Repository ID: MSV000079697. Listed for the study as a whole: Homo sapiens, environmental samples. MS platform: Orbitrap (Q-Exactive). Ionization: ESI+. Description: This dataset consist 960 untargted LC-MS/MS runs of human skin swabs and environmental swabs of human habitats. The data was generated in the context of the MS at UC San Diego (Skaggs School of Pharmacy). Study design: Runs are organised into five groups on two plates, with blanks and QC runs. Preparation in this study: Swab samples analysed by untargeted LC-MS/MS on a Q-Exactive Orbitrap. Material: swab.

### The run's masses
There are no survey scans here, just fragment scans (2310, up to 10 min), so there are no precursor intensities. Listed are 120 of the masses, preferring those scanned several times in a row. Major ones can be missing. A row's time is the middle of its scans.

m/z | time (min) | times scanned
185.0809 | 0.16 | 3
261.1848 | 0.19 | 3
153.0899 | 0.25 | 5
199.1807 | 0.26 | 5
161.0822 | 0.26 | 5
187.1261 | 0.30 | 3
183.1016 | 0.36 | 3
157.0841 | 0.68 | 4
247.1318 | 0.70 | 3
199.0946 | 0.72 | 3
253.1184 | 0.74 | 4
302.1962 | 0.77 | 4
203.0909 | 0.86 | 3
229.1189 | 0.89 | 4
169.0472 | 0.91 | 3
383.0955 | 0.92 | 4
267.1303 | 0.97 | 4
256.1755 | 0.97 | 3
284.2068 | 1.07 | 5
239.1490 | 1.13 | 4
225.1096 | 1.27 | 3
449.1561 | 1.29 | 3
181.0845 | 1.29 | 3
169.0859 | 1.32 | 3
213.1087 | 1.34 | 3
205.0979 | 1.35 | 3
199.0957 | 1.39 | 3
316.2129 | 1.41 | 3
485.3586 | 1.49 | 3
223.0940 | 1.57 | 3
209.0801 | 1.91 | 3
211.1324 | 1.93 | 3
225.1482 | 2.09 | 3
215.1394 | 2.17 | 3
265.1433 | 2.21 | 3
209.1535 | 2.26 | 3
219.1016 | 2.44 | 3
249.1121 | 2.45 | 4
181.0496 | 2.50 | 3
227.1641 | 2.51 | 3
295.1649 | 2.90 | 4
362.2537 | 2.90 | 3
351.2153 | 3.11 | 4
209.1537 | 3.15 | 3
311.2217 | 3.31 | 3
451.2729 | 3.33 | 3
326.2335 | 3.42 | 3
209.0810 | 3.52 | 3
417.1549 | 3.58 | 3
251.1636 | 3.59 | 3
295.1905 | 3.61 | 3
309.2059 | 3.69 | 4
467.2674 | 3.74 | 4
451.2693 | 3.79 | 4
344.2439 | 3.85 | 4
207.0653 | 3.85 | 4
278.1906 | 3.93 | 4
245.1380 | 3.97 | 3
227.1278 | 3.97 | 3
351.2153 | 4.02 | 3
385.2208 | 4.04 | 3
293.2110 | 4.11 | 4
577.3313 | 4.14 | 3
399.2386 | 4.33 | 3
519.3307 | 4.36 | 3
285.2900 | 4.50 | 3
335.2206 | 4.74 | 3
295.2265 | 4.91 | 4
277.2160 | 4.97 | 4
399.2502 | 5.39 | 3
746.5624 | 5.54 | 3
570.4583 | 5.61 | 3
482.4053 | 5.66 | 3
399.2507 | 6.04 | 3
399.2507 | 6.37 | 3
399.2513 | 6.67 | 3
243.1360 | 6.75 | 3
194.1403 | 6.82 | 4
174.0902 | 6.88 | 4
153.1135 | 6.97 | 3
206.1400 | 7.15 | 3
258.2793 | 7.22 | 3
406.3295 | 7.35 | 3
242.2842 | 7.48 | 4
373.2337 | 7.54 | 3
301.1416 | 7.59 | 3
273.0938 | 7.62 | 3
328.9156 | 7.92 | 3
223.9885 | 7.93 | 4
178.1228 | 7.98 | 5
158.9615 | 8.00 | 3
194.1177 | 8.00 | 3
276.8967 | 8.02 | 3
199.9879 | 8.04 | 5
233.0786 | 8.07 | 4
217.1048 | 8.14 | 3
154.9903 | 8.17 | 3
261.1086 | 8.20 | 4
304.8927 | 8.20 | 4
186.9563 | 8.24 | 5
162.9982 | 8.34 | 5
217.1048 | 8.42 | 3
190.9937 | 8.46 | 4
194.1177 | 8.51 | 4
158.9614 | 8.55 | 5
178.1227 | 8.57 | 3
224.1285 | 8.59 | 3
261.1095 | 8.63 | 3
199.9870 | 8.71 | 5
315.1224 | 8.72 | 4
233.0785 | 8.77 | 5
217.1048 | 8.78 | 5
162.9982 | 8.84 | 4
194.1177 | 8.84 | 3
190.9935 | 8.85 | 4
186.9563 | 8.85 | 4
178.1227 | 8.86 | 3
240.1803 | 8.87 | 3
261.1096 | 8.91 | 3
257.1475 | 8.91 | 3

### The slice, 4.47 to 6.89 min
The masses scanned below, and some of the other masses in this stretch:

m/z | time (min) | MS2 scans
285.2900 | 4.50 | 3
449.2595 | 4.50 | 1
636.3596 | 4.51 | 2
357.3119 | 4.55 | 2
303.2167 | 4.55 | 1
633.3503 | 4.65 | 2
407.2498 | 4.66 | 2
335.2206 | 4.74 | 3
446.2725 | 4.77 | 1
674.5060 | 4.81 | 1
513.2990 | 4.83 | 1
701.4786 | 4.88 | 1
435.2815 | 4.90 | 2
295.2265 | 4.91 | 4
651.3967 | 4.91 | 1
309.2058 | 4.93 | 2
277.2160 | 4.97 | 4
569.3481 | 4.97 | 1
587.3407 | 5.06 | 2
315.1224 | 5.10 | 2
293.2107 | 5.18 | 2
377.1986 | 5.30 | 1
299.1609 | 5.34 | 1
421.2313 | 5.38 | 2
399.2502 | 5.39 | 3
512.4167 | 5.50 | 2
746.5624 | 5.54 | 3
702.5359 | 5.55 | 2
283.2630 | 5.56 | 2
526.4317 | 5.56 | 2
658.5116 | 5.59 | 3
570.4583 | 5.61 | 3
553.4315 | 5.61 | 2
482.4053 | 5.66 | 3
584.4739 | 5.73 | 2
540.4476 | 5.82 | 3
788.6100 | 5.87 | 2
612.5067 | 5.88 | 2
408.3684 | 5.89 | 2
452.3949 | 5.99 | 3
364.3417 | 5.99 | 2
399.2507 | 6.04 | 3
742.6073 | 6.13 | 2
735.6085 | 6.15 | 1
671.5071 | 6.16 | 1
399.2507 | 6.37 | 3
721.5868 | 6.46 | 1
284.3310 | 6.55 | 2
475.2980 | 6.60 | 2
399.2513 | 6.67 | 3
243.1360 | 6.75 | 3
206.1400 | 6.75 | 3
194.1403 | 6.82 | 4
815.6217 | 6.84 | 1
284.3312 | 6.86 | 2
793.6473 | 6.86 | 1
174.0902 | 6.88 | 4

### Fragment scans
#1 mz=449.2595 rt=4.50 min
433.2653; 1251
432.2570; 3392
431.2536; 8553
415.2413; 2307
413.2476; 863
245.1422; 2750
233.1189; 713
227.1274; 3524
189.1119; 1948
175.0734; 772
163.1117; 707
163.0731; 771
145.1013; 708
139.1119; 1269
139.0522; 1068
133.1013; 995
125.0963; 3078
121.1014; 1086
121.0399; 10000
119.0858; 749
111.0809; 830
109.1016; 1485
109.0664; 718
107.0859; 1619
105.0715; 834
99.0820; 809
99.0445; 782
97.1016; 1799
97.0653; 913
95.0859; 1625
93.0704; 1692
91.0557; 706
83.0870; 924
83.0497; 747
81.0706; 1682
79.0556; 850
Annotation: Low-mass fragments fit 145.1013 C11H13+, 139.1119 C9H15O+, 133.1013 C10H13+, 121.1014 C9H13+, 119.0858 C9H11+, 111.0809 C7H11O+, 109.1016 C8H13+, 107.0859 C8H11+, 99.0445 C5H7O2+, 97.1016 C7H13+, 97.0653 C6H9O+, 95.0859 C7H11+, 93.0704 C7H9+, 83.0497 C5H7O+, 81.0706 C6H9+.

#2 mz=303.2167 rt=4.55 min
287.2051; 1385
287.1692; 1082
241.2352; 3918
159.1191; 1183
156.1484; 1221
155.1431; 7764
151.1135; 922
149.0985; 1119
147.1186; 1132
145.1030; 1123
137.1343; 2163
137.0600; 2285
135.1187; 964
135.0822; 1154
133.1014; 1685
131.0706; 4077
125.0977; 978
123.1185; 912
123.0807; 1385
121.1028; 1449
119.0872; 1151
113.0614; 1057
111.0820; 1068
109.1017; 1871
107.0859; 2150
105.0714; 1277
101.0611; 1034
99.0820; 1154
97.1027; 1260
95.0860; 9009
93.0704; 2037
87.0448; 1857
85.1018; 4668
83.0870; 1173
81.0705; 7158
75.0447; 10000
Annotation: Ion formula probably C16H31O5+. Estimated probability 0.63.
Assigned peaks:
155.1431 C10H19O+
137.0600 C8H9O2+
133.1014 C10H13+
131.0706 C6H11O3+
109.1017 C8H13+
107.0859 C8H11+
95.0860 C7H11+
93.0704 C7H9+
87.0448 C4H7O2+
85.1018 C6H13+
81.0705 C6H9+
75.0447 C3H7O2+

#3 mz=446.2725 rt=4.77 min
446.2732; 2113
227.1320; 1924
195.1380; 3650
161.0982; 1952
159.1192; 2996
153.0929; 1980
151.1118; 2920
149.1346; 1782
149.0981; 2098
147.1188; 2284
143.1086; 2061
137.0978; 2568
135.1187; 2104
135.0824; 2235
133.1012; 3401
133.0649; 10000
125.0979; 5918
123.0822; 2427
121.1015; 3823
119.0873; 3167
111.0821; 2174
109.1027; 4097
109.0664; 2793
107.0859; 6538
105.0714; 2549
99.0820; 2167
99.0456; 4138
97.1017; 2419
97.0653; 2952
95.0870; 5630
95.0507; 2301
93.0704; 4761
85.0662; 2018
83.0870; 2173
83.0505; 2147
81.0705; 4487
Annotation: Ion formula probably C22H40NO8+. This scan alone may not settle the call. Some main peaks are unassigned, so the spectrum may be mixed.

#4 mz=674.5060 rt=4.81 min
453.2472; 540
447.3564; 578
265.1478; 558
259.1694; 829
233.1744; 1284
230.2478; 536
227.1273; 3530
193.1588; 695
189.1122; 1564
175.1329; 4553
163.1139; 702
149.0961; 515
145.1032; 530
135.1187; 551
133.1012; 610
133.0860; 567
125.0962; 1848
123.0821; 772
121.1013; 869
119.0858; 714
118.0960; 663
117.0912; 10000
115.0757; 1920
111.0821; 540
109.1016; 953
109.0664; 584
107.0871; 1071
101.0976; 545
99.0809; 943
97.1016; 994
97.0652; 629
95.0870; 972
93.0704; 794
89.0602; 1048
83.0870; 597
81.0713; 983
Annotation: [M+NH4]+ of C33H68O12; best candidate, uncertain: PPG (11), CC(O)COC(C)COC(C)COC(C)COC(C)COC(C)COC(C)COC(C)COC(C)COC(C)COC(C)CO. Estimated probability 0.65. Likely class: Organooxygen compounds. This scan alone may not settle the call.
Candidates for C33H68O12 [M+NH4]+, with the chance of each:
0.65 PPG (11), CC(O)COC(C)COC(C)COC(C)COC(C)COC(C)COC(C)COC(C)COC(C)COC(C)COC(C)CO
0.35 not listed
Assigned peaks:
259.1694 C17H23O2+
233.1744 C12H25O4+
230.2478 C14H32NO+
227.1273 C12H19O4+
193.1588 C13H21O+
189.1122 C9H17O4+
175.1329 C9H19O3+
149.0961 C10H13O+
133.1012 C10H13+
133.0860 C6H13O3+
121.1013 C9H13+
119.0858 C9H11+
117.0912 C6H13O2+
115.0757 C6H11O2+
109.1016 C8H13+
99.0809 C6H11O+
97.1016 C7H13+
97.0652 C6H9O+
93.0704 C7H9+
89.0602 C4H9O2+

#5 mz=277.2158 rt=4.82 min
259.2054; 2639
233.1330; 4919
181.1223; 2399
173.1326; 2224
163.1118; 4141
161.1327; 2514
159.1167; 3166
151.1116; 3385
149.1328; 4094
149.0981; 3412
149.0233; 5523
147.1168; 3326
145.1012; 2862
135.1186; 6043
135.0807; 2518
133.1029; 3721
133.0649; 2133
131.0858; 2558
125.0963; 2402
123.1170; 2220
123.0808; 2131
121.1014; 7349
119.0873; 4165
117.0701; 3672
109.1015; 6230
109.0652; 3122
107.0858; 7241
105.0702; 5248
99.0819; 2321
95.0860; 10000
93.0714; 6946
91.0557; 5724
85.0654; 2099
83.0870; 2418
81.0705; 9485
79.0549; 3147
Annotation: Mass differences fit H2O to 259.2054. Formula candidates: C18H29O2+, score 0.75. Assuming C18H29O2+: assigned ions: 259.2054 C18H27O+, 181.1223 C11H17O2+, 173.1326 C13H17+, 163.1118 C11H15O+, 161.1327 C12H17+, 159.1167 C12H15+, 151.1116 C10H15O+, 149.1328 C11H17+, 147.1168 C11H15+, 145.1012 C11H13+, 135.0807 C9H11O+, 133.0649 C9H9O+, 131.0858 C10H11+, 123.1170 C9H15+, 121.1014 C9H13+, 117.0701 C9H9+, 109.1015 C8H13+, 109.0652 C7H9O+, 107.0858 C8H11+, 105.0702 C8H9+, 95.0860 C7H11+, 85.0654 C5H9O+, 81.0705 C6H9+, 79.0549 C6H7+.

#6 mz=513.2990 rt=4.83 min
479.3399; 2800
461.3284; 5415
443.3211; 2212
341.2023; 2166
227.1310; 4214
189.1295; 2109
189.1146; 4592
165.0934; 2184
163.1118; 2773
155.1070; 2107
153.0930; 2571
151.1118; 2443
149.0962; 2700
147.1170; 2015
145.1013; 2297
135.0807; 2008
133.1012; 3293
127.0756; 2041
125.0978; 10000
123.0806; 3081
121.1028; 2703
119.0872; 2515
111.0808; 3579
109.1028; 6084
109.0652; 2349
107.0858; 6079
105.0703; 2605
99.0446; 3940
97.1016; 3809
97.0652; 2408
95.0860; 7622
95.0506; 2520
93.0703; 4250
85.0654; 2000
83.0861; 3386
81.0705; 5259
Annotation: Low-mass fragments fit 155.1070 C9H15O2+, 151.1118 C10H15O+, 149.0962 C10H13O+, 147.1170 C11H15+, 145.1013 C11H13+, 135.0807 C9H11O+, 133.1012 C10H13+, 127.0756 C7H11O2+, 111.0808 C7H11O+, 109.0652 C7H9O+, 107.0858 C8H11+, 105.0703 C8H9+, 99.0446 C5H7O2+, 97.1016 C7H13+, 97.0652 C6H9O+, 95.0860 C7H11+, 93.0703 C7H9+, 85.0654 C5H9O+, 83.0861 C6H11+, 81.0705 C6H9+.

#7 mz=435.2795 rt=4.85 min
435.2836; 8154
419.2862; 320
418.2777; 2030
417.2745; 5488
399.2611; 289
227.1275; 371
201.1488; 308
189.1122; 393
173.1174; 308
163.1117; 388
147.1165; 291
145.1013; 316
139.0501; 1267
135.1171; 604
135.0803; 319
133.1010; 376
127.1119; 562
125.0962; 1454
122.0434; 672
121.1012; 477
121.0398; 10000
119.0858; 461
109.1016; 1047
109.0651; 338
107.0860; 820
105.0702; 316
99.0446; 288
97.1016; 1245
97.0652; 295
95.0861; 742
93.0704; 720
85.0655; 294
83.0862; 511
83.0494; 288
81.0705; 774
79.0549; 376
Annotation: Low-mass fragments fit 139.0501 C6H7N2O2+, 135.1171 C10H15+, 127.1119 C8H15O+, 109.1016 C8H13+, 107.0860 C8H11+, 97.1016 C7H13+, 95.0861 C7H11+, 93.0704 C7H9+, 83.0862 C6H11+, 81.0705 C6H9+.

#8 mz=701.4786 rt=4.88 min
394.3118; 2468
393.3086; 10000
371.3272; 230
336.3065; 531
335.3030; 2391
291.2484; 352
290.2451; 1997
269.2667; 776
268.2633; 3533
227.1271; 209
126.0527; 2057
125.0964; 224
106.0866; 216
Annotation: Ion formula probably C33H69N2O13+. Another ion of the same compound would help confirm this. Estimated probability 0.55.
Assigned peaks:
268.2633 C17H34NO+

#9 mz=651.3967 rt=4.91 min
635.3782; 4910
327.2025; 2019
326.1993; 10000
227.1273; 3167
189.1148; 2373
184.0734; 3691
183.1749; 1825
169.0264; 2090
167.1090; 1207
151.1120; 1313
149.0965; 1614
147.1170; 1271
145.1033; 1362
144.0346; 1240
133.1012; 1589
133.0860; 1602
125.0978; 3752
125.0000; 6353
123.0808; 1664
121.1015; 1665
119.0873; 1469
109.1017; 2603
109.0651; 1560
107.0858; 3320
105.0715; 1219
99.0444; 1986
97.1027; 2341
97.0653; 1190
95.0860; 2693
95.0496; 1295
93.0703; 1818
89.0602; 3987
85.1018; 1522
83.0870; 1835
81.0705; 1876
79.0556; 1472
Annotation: Possibly a dimer of the ion at 326.1993. Low-mass fragments fit 151.1120 C10H15O+, 149.0965 C10H13O+, 147.1170 C11H15+, 133.1012 C10H13+, 133.0860 C6H13O3+, 121.1015 C9H13+, 109.1017 C8H13+, 109.0651 C7H9O+, 107.0858 C8H11+, 99.0444 C5H7O2+, 97.0653 C6H9O+, 95.0860 C7H11+, 95.0496 C6H7O+, 93.0703 C7H9+, 89.0602 C4H9O2+, 85.1018 C6H13+, 81.0705 C6H9+.

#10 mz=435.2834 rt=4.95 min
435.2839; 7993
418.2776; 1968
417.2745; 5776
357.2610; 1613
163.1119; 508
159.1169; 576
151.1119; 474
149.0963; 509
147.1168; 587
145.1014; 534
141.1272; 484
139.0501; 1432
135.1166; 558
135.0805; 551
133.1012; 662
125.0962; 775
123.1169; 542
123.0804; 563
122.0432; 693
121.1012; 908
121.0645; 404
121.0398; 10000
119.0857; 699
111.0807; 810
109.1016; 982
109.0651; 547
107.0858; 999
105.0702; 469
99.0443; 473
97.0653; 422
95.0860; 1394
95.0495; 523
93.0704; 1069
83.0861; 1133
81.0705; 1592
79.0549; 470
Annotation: Mass differences fit H2O to 417.2745. Low-mass fragments fit 163.1119 C11H15O+, 159.1169 C12H15+, 149.0963 C10H13O+, 147.1168 C11H15+, 145.1014 C11H13+, 139.0501 C6H7N2O2+, 135.1166 C10H15+, 133.1012 C10H13+, 123.1169 C9H15+, 121.1012 C9H13+, 119.0857 C9H11+, 111.0807 C7H11O+, 109.1016 C8H13+, 109.0651 C7H9O+, 107.0858 C8H11+, 95.0860 C7H11+, 95.0495 C6H7O+, 93.0704 C7H9+, 83.0861 C6H11+, 81.0705 C6H9+.

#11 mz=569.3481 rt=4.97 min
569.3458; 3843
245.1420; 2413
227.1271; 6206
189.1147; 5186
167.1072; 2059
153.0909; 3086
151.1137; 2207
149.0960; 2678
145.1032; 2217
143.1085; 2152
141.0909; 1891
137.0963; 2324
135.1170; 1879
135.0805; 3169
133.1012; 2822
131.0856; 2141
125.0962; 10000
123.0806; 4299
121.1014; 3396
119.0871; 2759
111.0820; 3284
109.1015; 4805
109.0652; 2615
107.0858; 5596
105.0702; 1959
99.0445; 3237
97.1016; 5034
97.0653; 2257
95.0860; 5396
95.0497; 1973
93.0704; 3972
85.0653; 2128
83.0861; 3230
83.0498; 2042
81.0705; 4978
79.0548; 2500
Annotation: Low-mass fragments fit 137.0963 C9H13O+, 135.1170 C10H15+, 133.1012 C10H13+, 131.0856 C10H11+, 121.1014 C9H13+, 109.1015 C8H13+, 109.0652 C7H9O+, 107.0858 C8H11+, 105.0702 C8H9+, 99.0445 C5H7O2+, 97.1016 C7H13+, 97.0653 C6H9O+, 95.0860 C7H11+, 95.0497 C6H7O+, 93.0704 C7H9+, 85.0653 C5H9O+, 83.0861 C6H11+, 83.0498 C5H7O+, 81.0705 C6H9+, 79.0548 C6H7+.

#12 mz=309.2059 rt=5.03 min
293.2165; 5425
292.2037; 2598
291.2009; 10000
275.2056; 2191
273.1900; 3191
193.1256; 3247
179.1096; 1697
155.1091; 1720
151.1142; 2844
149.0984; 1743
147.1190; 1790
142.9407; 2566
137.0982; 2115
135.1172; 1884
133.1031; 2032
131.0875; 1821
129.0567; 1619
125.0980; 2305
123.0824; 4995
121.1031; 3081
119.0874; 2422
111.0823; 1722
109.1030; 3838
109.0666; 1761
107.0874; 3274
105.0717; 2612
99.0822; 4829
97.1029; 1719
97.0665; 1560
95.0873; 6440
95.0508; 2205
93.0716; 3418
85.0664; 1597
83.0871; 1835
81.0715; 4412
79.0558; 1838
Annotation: Ion formula C18H29O4+; adduct and structure open. This scan alone may not settle the call. Some main peaks are unassigned, so the spectrum may be mixed.

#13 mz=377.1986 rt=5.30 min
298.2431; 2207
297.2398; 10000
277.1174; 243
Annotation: Likely formula C16H34O6S ([M+Na]+, ion C16H34NaO6S+). Estimated probability 0.88.
Candidates for C16H34O6S [M+Na]+, with the chance of each:
0.46 2-(2-dodecoxyethoxy)ethyl hydrogen sulfate, CCCCCCCCCCCCOCCOCCOS(=O)(=O)O
0.54 not listed
Assigned peaks:
297.2398 C16H34NaO3+ (SO3 lost)

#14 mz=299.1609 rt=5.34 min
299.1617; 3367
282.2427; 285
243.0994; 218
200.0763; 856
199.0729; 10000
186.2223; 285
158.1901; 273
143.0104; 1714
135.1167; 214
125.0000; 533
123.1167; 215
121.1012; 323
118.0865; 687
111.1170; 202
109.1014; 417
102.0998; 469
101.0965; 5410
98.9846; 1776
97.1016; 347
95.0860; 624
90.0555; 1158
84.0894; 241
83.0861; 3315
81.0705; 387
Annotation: Likely Bis(2-butoxyethyl) hydrogen phosphate, CCCCOCCOP(=O)(O)OCCOCCCC or a close isomer (C12H27O6P, [M+H]+). Estimated probability 0.81. Likely class: Organic phosphoric acids and derivatives.
Candidates for C12H27O6P [M+H]+, with the chance of each:
0.38 Bis(2-butoxyethyl) hydrogen phosphate, CCCCOCCOP(=O)(O)OCCOCCCC
0.62 not listed
Assigned peaks:
299.1617 precursor
199.0729 C6H16O5P+
143.0104 C2H8O5P+
125.0000 C2H6O4P+
109.1014 C8H13+
101.0965 C6H13O+
98.9846 H4O4P+
95.0860 C7H11+
83.0861 C6H11+

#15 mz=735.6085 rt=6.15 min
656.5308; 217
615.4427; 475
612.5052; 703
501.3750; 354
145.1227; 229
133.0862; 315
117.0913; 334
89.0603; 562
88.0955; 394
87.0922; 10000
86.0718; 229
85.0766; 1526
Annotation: Low-mass fragments fit 89.0603 C4H9O2+, 87.0922 C4H11N2+, 85.0766 C4H9N2+.

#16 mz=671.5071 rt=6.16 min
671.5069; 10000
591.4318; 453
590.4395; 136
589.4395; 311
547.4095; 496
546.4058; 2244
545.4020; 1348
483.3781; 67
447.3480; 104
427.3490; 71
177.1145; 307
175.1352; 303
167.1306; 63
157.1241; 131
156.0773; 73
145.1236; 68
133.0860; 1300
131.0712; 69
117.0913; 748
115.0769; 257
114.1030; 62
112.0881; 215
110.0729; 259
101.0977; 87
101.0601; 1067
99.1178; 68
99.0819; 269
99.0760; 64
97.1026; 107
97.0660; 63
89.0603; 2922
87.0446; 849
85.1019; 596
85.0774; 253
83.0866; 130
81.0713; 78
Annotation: Low-mass fragments fit 133.0860 C6H13O3+, 117.0913 C6H13O2+, 101.0601 C5H9O2+, 89.0603 C4H9O2+, 87.0446 C4H7O2+, 85.1019 C6H13+.

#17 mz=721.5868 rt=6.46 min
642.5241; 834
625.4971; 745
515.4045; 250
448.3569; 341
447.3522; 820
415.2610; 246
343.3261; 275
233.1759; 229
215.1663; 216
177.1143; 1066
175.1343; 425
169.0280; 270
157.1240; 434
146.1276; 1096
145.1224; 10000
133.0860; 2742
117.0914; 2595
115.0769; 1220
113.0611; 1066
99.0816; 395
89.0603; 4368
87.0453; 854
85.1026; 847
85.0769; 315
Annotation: Low-mass fragments fit 145.1224 C8H17O2+, 133.0860 C6H13O3+, 117.0914 C6H13O2+, 89.0603 C4H9O2+.

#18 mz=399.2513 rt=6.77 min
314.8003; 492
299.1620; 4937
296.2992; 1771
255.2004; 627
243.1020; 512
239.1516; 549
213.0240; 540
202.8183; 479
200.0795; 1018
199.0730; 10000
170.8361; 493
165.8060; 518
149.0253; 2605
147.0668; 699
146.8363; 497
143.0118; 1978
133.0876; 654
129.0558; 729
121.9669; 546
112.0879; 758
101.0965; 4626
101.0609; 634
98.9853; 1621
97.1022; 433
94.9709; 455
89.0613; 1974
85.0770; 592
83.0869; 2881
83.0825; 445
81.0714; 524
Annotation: Likely Tri(butoxyethyl)phosphate, CCCCOCCOP(=O)(OCCOCCCC)OCCOCCCC (C18H39O7P, [M+H]+). Estimated probability 0.88. Likely class: Organic phosphoric acids and derivatives. This scan alone may not settle the call.
Candidates for C18H39O7P [M+H]+, with the chance of each:
0.88 Tri(butoxyethyl)phosphate, CCCCOCCOP(=O)(OCCOCCCC)OCCOCCCC
0.12 not listed
Assigned peaks:
299.1620 C12H28O6P+ (*OP(=O)(OCCOCCCC)OCCOCCCC)
199.0730 C6H16O5P+
129.0558 C6H9O3+
101.0965 C6H13O+ (*CCOCCCC)
101.0609 C5H9O2+
98.9853 H4O4P+
97.1022 C7H13+

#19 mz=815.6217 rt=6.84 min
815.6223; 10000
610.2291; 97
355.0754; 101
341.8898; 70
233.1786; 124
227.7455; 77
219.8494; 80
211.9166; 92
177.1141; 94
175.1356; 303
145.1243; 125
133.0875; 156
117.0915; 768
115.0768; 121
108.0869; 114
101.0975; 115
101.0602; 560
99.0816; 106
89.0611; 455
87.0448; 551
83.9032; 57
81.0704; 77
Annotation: Low-mass fragments fit 117.0915 C6H13O2+, 101.0602 C5H9O2+, 87.0448 C4H7O2+, 81.0704 C6H9+.

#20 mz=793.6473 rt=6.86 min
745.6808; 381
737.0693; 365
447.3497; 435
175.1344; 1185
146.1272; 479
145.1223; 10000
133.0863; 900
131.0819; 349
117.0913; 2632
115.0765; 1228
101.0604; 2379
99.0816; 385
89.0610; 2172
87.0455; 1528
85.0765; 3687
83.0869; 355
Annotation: Low-mass fragments fit 133.0863 C6H13O3+, 117.0913 C6H13O2+, 101.0604 C5H9O2+, 85.0765 C4H9N2+.

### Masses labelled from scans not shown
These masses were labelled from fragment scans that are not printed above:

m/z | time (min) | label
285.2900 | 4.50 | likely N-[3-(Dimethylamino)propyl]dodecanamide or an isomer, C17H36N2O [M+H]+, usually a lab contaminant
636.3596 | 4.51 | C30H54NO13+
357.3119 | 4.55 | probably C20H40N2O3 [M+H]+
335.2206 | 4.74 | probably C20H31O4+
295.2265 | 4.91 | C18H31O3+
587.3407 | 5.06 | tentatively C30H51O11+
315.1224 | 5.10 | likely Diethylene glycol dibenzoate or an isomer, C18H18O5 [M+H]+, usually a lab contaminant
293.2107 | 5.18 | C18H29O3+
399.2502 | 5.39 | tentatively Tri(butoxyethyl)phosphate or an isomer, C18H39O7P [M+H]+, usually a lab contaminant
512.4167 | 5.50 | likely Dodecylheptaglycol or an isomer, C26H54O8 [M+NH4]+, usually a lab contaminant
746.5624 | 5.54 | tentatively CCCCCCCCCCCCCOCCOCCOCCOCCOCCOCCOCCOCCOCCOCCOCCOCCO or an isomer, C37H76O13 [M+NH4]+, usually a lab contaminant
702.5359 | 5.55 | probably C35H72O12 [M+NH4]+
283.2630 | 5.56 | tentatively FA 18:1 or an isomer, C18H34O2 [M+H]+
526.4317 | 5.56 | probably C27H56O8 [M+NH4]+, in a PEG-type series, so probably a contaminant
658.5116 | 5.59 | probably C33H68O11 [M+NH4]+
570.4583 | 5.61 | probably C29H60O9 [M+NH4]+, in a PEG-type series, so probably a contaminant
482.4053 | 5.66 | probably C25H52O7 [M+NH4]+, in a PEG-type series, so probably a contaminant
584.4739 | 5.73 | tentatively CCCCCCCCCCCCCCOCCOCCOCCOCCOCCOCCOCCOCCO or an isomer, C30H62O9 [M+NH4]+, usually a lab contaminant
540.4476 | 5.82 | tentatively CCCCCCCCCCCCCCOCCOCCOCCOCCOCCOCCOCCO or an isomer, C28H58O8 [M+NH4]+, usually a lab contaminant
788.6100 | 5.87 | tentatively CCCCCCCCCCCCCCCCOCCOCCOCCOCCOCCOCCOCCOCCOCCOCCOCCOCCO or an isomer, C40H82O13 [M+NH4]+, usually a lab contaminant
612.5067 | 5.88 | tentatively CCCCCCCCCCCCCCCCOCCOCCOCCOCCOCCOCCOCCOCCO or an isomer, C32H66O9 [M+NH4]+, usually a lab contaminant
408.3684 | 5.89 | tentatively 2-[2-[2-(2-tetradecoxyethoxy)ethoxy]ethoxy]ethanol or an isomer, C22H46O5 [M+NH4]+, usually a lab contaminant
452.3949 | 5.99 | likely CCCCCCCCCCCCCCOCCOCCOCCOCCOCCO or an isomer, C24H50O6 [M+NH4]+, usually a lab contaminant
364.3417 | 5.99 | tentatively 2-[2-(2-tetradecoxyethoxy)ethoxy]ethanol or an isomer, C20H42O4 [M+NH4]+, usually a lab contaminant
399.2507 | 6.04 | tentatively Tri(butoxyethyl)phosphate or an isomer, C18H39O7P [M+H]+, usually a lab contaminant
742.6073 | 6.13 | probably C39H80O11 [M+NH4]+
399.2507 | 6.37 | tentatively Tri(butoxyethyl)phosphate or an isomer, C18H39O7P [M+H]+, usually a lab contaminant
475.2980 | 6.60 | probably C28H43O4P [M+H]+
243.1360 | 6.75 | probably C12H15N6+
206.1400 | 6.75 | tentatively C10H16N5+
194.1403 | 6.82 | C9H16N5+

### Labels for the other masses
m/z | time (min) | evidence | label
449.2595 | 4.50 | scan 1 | not assigned
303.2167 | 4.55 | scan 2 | tentatively C16H31O5+
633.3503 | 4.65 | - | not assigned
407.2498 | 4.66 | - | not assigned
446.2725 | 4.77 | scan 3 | tentatively C22H40NO8+ (the spectrum may be mixed)
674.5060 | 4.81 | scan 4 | tentatively PPG (11), C33H68O12 [M+NH4]+, usually a lab contaminant
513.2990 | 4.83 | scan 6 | not assigned
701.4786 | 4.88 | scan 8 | tentatively C33H69N2O13+
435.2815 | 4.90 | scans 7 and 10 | not assigned
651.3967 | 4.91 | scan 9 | not assigned
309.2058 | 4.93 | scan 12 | probably C18H29O4+ (the spectrum may be mixed)
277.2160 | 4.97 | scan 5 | not assigned
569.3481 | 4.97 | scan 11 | not assigned
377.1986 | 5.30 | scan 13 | probably C16H34O6S [M+Na]+
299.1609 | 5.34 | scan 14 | likely Bis(2-butoxyethyl) hydrogen phosphate or an isomer, C12H27O6P [M+H]+, usually a lab contaminant
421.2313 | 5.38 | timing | probably [M+Na]+ of the molecule that gives 399.2502 (tentatively Tri(butoxyethyl)phosphate or an isomer), usually a lab contaminant
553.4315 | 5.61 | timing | probably [M+H]+ of the molecule that gives 570.4583 (C29H60O9), in a PEG-type series, so probably a contaminant
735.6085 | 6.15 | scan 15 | not assigned
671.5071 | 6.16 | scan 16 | not assigned
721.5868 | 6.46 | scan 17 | not assigned
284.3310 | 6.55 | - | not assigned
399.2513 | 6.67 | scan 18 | likely Tri(butoxyethyl)phosphate, C18H39O7P [M+H]+, usually a lab contaminant
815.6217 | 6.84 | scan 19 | not assigned
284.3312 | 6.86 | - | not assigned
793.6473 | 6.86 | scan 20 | not assigned
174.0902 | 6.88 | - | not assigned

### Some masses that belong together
- At 5.39 min, 2 masses probably come from one molecule, tentatively Tri(butoxyethyl)phosphate or an isomer (C18H39O7P), usually a lab contaminant: 399.2502 [M+H]+ and 421.2313 [M+Na]+.
- At 5.61 min, 2 masses probably come from one molecule, C29H60O9, in a PEG-type series, so probably a contaminant: 570.4583 [M+NH4]+ and 553.4315 [M+H]+.